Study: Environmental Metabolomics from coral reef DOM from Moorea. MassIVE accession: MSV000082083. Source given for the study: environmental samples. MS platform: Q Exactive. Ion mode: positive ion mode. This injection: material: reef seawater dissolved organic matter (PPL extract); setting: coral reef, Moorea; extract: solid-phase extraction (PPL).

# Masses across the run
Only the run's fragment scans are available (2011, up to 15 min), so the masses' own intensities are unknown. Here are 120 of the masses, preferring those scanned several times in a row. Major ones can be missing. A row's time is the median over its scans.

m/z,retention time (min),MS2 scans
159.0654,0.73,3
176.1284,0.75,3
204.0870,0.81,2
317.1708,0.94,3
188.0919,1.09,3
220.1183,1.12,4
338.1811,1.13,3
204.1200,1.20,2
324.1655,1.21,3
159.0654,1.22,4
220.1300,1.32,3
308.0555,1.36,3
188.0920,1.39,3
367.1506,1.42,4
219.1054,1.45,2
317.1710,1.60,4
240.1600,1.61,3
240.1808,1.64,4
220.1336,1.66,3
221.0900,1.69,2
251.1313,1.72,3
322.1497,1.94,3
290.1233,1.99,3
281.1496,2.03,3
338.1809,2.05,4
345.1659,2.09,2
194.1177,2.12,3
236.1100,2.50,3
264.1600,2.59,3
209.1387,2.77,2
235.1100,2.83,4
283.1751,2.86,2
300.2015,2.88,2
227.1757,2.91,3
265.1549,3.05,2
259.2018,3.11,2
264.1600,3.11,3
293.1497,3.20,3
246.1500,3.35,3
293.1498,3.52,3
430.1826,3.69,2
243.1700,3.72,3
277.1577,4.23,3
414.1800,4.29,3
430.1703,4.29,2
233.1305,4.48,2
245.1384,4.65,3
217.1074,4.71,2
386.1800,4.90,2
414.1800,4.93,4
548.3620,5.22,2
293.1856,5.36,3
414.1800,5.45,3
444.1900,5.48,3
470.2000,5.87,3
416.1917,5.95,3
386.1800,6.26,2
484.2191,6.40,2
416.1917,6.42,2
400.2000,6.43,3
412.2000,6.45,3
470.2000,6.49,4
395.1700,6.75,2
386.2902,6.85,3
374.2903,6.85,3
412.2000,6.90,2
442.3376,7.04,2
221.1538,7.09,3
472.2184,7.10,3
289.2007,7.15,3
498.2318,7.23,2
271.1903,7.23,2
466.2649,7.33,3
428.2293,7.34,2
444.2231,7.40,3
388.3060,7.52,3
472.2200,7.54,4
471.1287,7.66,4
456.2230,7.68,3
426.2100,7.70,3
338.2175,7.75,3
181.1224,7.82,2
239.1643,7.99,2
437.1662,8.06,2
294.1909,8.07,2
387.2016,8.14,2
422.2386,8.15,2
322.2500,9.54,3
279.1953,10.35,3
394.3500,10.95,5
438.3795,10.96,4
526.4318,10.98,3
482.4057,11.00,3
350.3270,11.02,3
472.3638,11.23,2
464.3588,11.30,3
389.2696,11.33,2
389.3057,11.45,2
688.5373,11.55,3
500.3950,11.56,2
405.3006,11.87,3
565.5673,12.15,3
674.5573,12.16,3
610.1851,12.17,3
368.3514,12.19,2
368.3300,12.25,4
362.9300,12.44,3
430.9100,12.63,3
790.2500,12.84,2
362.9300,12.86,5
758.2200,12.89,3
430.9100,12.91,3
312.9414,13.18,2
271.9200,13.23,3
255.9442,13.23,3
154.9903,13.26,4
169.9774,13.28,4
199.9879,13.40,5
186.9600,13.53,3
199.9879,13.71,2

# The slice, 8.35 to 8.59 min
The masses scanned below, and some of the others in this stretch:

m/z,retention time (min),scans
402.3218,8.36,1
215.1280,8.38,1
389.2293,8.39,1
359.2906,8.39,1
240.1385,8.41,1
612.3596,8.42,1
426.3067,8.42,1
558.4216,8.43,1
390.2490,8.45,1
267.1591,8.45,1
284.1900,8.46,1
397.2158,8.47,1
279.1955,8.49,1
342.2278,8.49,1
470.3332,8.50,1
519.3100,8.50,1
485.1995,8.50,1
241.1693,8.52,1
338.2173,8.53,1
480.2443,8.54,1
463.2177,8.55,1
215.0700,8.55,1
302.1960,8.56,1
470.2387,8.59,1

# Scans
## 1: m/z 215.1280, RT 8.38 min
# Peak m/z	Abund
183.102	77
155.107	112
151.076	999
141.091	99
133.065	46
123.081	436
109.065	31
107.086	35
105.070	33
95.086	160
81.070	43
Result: Ion C11H19O4+, likely [M+H]+ of C11H18O4; structure open. Class: Fatty Acyls.
Peak assignments:
m/z 183.102 C10H15O3+
m/z 155.107 C9H15O2+
m/z 151.076 C9H11O2+
m/z 141.091 C8H13O2+
m/z 133.065 C9H9O+
m/z 123.081 C8H11O+
m/z 95.086 C7H11+
m/z 81.070 C6H9+
Ranked candidates for C11H18O4 [M+H]+:
COC(=O)CCC=CCCCC(=O)OC (in silico) 0.11
dimethyl 2-(4-methylpent-4-enyl)propanedioate, C=C(C)CCCC(C(=O)OC)C(=O)OC 0.09
dimethyl (Z)-3-methyloct-2-enedioate, COC(=O)C=C(C)CCCCC(=O)OC 0.04
something else 0.76

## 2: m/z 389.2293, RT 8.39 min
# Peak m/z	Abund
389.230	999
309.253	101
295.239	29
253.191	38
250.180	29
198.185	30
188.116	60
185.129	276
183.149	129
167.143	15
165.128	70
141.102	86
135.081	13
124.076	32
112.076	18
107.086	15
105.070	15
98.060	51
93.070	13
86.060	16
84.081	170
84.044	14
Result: Candidate ion formulas, none certain: C18H33N2O7+, score 0.14. Low-mass fragments fit 167.143 C11H19O+, 165.128 C11H17O+, 141.102 C7H13N2O+, 124.076 C7H10NO+, 112.076 C6H10NO+, 107.086 C8H11+, 105.070 C8H9+, 98.060 C5H8NO+, 86.060 C4H8NO+, 84.081 C5H10N+, 84.044 C4H6NO+.

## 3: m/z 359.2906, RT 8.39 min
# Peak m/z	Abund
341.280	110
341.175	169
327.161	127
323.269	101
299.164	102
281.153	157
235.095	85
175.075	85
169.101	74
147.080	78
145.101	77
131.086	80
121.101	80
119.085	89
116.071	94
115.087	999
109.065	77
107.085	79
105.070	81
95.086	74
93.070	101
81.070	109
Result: Likely 3-hydroxytetradecanoyl ornithine, CCCCCCCCCCCC(O)CC(=O)NC(CCCN)C(=O)O or a close isomer (C19H38N2O4, [M+H]+).
Peak assignments:
m/z 341.280 C19H37N2O3+
m/z 323.269 C19H35N2O2+
m/z 175.075 C11H11O2+
m/z 169.101 C13H13+
m/z 147.080 C10H11O+
m/z 145.101 C11H13+
m/z 131.086 C10H11+
m/z 121.101 C9H13+
m/z 119.085 C9H11+
m/z 116.071 C5H10NO2+
m/z 115.087 C5H11N2O+
m/z 109.065 C7H9O+
m/z 107.085 C8H11+
m/z 105.070 C8H9+
m/z 95.086 C7H11+
m/z 93.070 C7H9+
m/z 81.070 C6H9+
Ranked candidates for C19H38N2O4 [M+H]+:
3-hydroxytetradecanoyl ornithine, CCCCCCCCCCCC(O)CC(=O)NC(CCCN)C(=O)O 0.27
something else 0.73

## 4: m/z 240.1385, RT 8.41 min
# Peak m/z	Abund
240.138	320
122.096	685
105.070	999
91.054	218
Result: Likely 2-phenyl-N-(2-phenylethyl)acetamide, O=C(Cc1ccccc1)NCCc1ccccc1 (C16H17NO, [M+H]+). Class: Benzene and substituted derivatives.
Peak assignments:
m/z 240.138 C16H18NO+ precursor
m/z 122.096 C8H12N+ (piece *NCCc1ccccc1)
m/z 105.070 C8H9+ (piece *CCc1ccccc1)
m/z 91.054 C7H7+ benzyl/tropylium
Ranked candidates for C16H17NO [M+H]+:
2-phenyl-N-(2-phenylethyl)acetamide, O=C(Cc1ccccc1)NCCc1ccccc1 0.72
something else 0.28

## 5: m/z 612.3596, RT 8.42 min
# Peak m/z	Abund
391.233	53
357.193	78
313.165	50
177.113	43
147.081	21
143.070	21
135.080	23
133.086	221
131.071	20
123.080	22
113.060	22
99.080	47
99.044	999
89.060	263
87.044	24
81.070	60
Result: Ion C28H54NO13+, likely [M+NH4]+ of C28H50O13; structure open. Class: Carboxylic acids and derivatives.
Peak assignments:
m/z 391.233 C19H35O8+
m/z 313.165 C16H25O6+
m/z 177.113 C8H17O4+
m/z 133.086 C6H13O3+
m/z 99.080 C6H11O+
m/z 99.044 C5H7O2+
m/z 89.060 C4H9O2+
m/z 81.070 C6H9+

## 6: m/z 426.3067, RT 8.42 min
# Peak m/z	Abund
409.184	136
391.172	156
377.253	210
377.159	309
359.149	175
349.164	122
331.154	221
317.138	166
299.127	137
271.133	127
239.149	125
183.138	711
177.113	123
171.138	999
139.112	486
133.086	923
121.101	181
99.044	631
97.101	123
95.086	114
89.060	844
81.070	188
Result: Ion C20H44NO8+, likely [M+NH4]+ of C20H40O8; structure open.
Peak assignments:
m/z 377.253 C19H37O7+
m/z 239.149 C10H23O6+
m/z 183.138 C11H19O2+
m/z 177.113 C8H17O4+
m/z 171.138 C10H19O2+
m/z 139.112 C9H15O+
m/z 133.086 C6H13O3+
m/z 121.101 C9H13+
m/z 99.044 C5H7O2+
m/z 97.101 C7H13+
m/z 95.086 C7H11+
m/z 89.060 C4H9O2+
m/z 81.070 C6H9+

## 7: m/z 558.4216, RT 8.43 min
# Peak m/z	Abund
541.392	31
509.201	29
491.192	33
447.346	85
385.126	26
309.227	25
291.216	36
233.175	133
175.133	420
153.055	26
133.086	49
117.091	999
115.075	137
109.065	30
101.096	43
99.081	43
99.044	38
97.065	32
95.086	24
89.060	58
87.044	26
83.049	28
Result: Tentatively PPG (9), CC(O)COC(C)COC(C)COC(C)COC(C)COC(C)COC(C)COC(C)COC(C)CO (C27H56O10, [M+NH4]+). Class: Organooxygen compounds.
Peak assignments:
m/z 233.175 C12H25O4+
m/z 175.133 C9H19O3+
m/z 133.086 C6H13O3+
m/z 117.091 C6H13O2+
m/z 115.075 C6H11O2+
m/z 101.096 C6H13O+
m/z 99.081 C6H11O+
m/z 89.060 C4H9O2+
Ranked candidates for C27H56O10 [M+NH4]+:
PPG (9), CC(O)COC(C)COC(C)COC(C)COC(C)COC(C)COC(C)COC(C)COC(C)CO 0.65
something else 0.35

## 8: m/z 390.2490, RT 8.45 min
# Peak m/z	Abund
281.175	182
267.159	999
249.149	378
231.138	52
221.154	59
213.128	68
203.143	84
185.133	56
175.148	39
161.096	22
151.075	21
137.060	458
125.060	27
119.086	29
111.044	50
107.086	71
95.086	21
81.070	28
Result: Candidate ion formulas, none certain: C19H36NO7+, score 0.12. Low-mass fragments fit 137.060 C8H9O2+, 111.044 C6H7O2+, 107.086 C8H11+.

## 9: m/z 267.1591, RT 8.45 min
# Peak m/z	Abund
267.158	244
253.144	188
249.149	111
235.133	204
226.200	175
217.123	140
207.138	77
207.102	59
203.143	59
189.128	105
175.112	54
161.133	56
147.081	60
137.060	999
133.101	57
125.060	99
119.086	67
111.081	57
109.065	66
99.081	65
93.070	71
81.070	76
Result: Ion formula C15H23O4+; adduct and structure open.
Peak assignments:
m/z 267.158 C15H23O4+ precursor
m/z 253.144 C14H21O4+
m/z 249.149 C15H21O3+
m/z 235.133 C14H19O3+
m/z 217.123 C14H17O2+
m/z 207.138 C13H19O2+
m/z 207.102 C12H15O3+
m/z 203.143 C14H19O+
m/z 189.128 C13H17O+
m/z 175.112 C12H15O+
m/z 161.133 C12H17+
m/z 147.081 C10H11O+
m/z 137.060 C8H9O2+
m/z 133.101 C10H13+
m/z 125.060 C7H9O2+
m/z 119.086 C9H11+
m/z 111.081 C7H11O+
m/z 109.065 C7H9O+
m/z 99.081 C6H11O+
m/z 93.070 C7H9+
m/z 81.070 C6H9+

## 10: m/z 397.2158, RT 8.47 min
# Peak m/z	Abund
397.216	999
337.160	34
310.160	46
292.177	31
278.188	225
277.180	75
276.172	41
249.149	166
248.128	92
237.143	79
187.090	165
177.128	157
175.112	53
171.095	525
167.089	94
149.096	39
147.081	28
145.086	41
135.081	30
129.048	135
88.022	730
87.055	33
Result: Formula only (level 4): C20H32N2O4S, [M+H]+.
Peak assignments:
m/z 397.216 C20H33N2O4S+ precursor
m/z 278.188 C17H26O3+•
m/z 277.180 C17H25O3+
m/z 249.149 C15H21O3+
m/z 248.128 C14H18NO3+
m/z 237.143 C13H21N2S+
m/z 187.090 C8H15N2OS+
m/z 177.128 C12H17O+
m/z 175.112 C12H15O+
m/z 171.095 C8H15N2S+
m/z 167.089 C10H15S+
m/z 149.096 C10H13O+
m/z 145.086 C7H13O3+
m/z 135.081 C9H11O+
m/z 129.048 C5H9N2S+
m/z 88.022 C3H6NS+
m/z 87.055 C3H7N2O+

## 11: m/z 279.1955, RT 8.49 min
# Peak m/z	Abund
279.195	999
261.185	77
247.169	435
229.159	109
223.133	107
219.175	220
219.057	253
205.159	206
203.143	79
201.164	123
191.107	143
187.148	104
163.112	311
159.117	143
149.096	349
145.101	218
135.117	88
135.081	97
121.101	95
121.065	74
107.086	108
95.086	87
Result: Ion formula C17H27O3+; adduct and structure open.
Peak assignments:
m/z 279.195 C17H27O3+ precursor
m/z 261.185 C17H25O2+
m/z 247.169 C16H23O2+
m/z 229.159 C16H21O+
m/z 223.133 C13H19O3+
m/z 219.175 C15H23O+
m/z 205.159 C14H21O+
m/z 203.143 C14H19O+
m/z 201.164 C15H21+
m/z 191.107 C12H15O2+
m/z 187.148 C14H19+
m/z 163.112 C11H15O+
m/z 159.117 C12H15+
m/z 149.096 C10H13O+
m/z 145.101 C11H13+
m/z 135.117 C10H15+
m/z 135.081 C9H11O+
m/z 121.101 C9H13+
m/z 121.065 C8H9O+
m/z 107.086 C8H11+
m/z 95.086 C7H11+

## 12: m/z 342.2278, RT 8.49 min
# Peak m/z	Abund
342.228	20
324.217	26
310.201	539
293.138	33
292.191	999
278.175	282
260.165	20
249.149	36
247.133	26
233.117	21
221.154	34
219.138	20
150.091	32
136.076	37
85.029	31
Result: Ion C18H32NO5+, likely [M+H]+ of C18H31NO5; structure open.
Peak assignments:
m/z 342.228 C18H32NO5+ precursor
m/z 310.201 C17H28NO4+
m/z 292.191 C17H26NO3+
m/z 278.175 C16H24NO3+

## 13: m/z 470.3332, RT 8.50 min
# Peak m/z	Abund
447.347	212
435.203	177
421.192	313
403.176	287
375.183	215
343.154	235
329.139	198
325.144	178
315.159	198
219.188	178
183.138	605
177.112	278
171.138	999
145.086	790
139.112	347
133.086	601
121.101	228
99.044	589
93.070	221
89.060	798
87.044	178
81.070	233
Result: Ion C22H48NO9+, likely [M+NH4]+ of C22H44O9; structure open.
Peak assignments:
m/z 183.138 C11H19O2+
m/z 177.112 C8H17O4+
m/z 171.138 C10H19O2+
m/z 145.086 C7H13O3+
m/z 139.112 C9H15O+
m/z 133.086 C6H13O3+
m/z 121.101 C9H13+
m/z 99.044 C5H7O2+
m/z 93.070 C7H9+
m/z 89.060 C4H9O2+
m/z 87.044 C4H7O2+
m/z 81.070 C6H9+

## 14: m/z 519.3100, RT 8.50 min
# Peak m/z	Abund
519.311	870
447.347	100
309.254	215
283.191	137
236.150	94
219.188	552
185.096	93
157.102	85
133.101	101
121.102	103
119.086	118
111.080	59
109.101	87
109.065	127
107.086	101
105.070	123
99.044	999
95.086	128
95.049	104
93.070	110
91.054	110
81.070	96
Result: Low-mass fragments fit 157.102 C12H13+, 133.101 C10H13+, 121.102 C9H13+, 119.086 C9H11+, 111.080 C7H11O+, 109.101 C8H13+, 109.065 C7H9O+, 107.086 C8H11+, 105.070 C8H9+, 99.044 C5H7O2+, 95.086 C7H11+, 95.049 C6H7O+, 93.070 C7H9+, 91.054 C7H7+, 81.070 C6H9+.

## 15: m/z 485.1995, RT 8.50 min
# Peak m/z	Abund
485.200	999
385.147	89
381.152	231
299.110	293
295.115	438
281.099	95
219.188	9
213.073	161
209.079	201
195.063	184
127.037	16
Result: Ion C21H34NaO11+, likely [M+Na]+ of C21H34O11; structure open. Class: Carboxylic acids and derivatives.
Peak assignments:
m/z 485.200 C21H34NaO11+ precursor
m/z 385.147 C16H26NaO9+
m/z 381.152 C17H26NaO8+
m/z 299.110 C12H20NaO7+
m/z 295.115 C13H20NaO6+
m/z 281.099 C12H18NaO6+
m/z 213.073 C8H14NaO5+
m/z 209.079 C9H14NaO4+
m/z 195.063 C8H12NaO4+
Ranked candidates for C21H34O11 [M+Na]+:
COC(=O)CC(C)OC(=O)CC(C)OC(=O)CC(C)OC(=O)CC(C)OC(=O)CC(C)O (in silico) 0.23
something else 0.77

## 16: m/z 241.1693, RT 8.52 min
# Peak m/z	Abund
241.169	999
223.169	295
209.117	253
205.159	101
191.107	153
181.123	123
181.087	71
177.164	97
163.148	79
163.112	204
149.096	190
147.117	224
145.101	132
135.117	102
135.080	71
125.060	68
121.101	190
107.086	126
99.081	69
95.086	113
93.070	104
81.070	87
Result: Low-mass fragments fit 163.148 C12H19+, 147.117 C11H15+, 145.101 C11H13+, 135.117 C10H15+, 121.101 C9H13+, 107.086 C8H11+, 95.086 C7H11+, 93.070 C7H9+, 81.070 C6H9+.

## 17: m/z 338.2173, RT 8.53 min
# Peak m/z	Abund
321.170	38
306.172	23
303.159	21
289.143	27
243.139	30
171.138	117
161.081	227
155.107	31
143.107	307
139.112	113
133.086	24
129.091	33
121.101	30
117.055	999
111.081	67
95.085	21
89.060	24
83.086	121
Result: Ion C15H32NO7+, likely [M+NH4]+ of C15H28O7; structure open.
Peak assignments:
m/z 171.138 C10H19O2+
m/z 161.081 C7H13O4+
m/z 143.107 C8H15O2+
m/z 139.112 C9H15O+
m/z 117.055 C5H9O3+
m/z 111.081 C7H11O+
m/z 83.086 C6H11+

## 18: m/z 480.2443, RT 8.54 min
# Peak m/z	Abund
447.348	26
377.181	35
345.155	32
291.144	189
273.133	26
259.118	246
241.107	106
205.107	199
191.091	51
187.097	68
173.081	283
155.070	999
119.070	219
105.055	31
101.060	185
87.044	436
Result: Appears at about the same time as scan 15, and the two masses fit one molecule, C21H34O11, as [M+Na]+ there and [M+NH4]+ here. The ion is then C21H38NO11+.
Peak assignments:
m/z 291.144 C13H23O7+
m/z 259.118 C12H19O6+
m/z 241.107 C12H17O5+
m/z 205.107 C9H17O5+
m/z 191.091 C8H15O5+
m/z 187.097 C9H15O4+
m/z 173.081 C8H13O4+
m/z 155.070 C8H11O3+
m/z 119.070 C5H11O3+
m/z 101.060 C5H9O2+
m/z 87.044 C4H7O2+
Ranked candidates for C21H34O11 [M+NH4]+:
COC(=O)CC(C)OC(=O)CC(C)OC(=O)CC(C)OC(=O)CC(C)OC(=O)CC(C)O (in silico) 0.18
something else 0.82

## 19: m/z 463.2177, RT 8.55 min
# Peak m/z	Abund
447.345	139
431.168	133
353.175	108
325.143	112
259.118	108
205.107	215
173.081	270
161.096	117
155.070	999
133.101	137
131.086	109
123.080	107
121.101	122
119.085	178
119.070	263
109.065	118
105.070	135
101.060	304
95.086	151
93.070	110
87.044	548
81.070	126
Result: Appears at about the same time as scan 15, and together they fit one molecule, C21H34O11, as [M+Na]+ there and [M+H]+ here. That would make the ion C21H35O11+.
Peak assignments:
m/z 259.118 C12H19O6+
m/z 205.107 C9H17O5+
m/z 173.081 C8H13O4+
m/z 161.096 C11H13O+
m/z 155.070 C8H11O3+
m/z 133.101 C10H13+
m/z 131.086 C10H11+
m/z 123.080 C8H11O+
m/z 121.101 C9H13+
m/z 119.085 C9H11+
m/z 119.070 C5H11O3+
m/z 109.065 C7H9O+
m/z 105.070 C8H9+
m/z 101.060 C5H9O2+
m/z 95.086 C7H11+
m/z 93.070 C7H9+
m/z 87.044 C4H7O2+
m/z 81.070 C6H9+

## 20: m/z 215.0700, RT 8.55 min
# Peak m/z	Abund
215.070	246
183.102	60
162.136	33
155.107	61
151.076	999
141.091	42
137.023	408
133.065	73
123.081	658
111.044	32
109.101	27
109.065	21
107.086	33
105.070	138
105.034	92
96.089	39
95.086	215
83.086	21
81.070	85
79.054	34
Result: Ion C13H11O3+, likely [M+H]+ of C13H10O3; structure open.

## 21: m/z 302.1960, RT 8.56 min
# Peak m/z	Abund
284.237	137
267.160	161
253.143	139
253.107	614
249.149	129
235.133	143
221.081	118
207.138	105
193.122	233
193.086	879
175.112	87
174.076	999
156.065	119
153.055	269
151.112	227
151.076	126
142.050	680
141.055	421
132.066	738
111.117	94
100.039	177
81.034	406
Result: Candidate ion formulas, none certain: C15H28NO5+, score 0.75. Under C15H28NO5+: fragment formulas: 267.160 C15H23O4+, 253.143 C14H21O4+, 249.149 C15H21O3+, 235.133 C14H19O3+, 207.138 C13H19O2+, 193.122 C12H17O2+, 175.112 C12H15O+, 174.076 C7H12NO4+, 156.065 C7H10NO3+, 153.055 C8H9O3+, 151.112 C10H15O+, 151.076 C9H11O2+, 142.050 C6H8NO3+, 141.055 C7H9O3+, 132.066 C5H10NO3+, 111.117 C8H15+, 100.039 C4H6NO2+, 81.034 C5H5O+. Precursor loses H2O + NH3 to 267.160.

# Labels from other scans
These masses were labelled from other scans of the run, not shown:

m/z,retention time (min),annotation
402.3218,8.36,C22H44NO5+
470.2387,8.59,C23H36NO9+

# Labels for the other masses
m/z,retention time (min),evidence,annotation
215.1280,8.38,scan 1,probably C11H18O4 [M+H]+
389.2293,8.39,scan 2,unlabelled
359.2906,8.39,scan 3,"likely 3-hydroxytetradecanoyl ornithine or an isomer, C19H38N2O4 [M+H]+"
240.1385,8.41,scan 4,"likely 2-phenyl-N-(2-phenylethyl)acetamide, C16H17NO [M+H]+"
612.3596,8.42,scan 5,probably C28H50O13 [M+NH4]+
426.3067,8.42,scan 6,probably C20H40O8 [M+NH4]+
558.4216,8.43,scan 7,"tentatively PPG (9), C27H56O10 [M+NH4]+, usually a lab contaminant"
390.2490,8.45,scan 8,unlabelled
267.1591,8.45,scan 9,C15H23O4+
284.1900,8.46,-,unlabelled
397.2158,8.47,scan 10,probably C20H32N2O4S [M+H]+
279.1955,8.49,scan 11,C17H27O3+
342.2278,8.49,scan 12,probably C18H31NO5 [M+H]+
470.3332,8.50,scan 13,probably C22H44O9 [M+NH4]+
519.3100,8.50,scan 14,unlabelled
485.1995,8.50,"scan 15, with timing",probably [M+Na]+ of the molecule that gives 463.2177 (C21H34O11)
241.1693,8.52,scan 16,unlabelled
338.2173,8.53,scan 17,"probably C15H28O7 [M+NH4]+, in a PEG-type series, so probably a contaminant"
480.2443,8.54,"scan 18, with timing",probably [M+NH4]+ of the molecule that gives 463.2177 (C21H34O11)
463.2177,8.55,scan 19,probably C21H34O11 [M+H]+
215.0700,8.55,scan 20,probably C13H10O3 [M+H]+
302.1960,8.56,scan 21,unlabelled

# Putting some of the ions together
- At 8.55 min, 3 masses probably come from one molecule, C21H34O11: 463.2177 [M+H]+, 485.1995 [M+Na]+ and 480.2443 [M+NH4]+.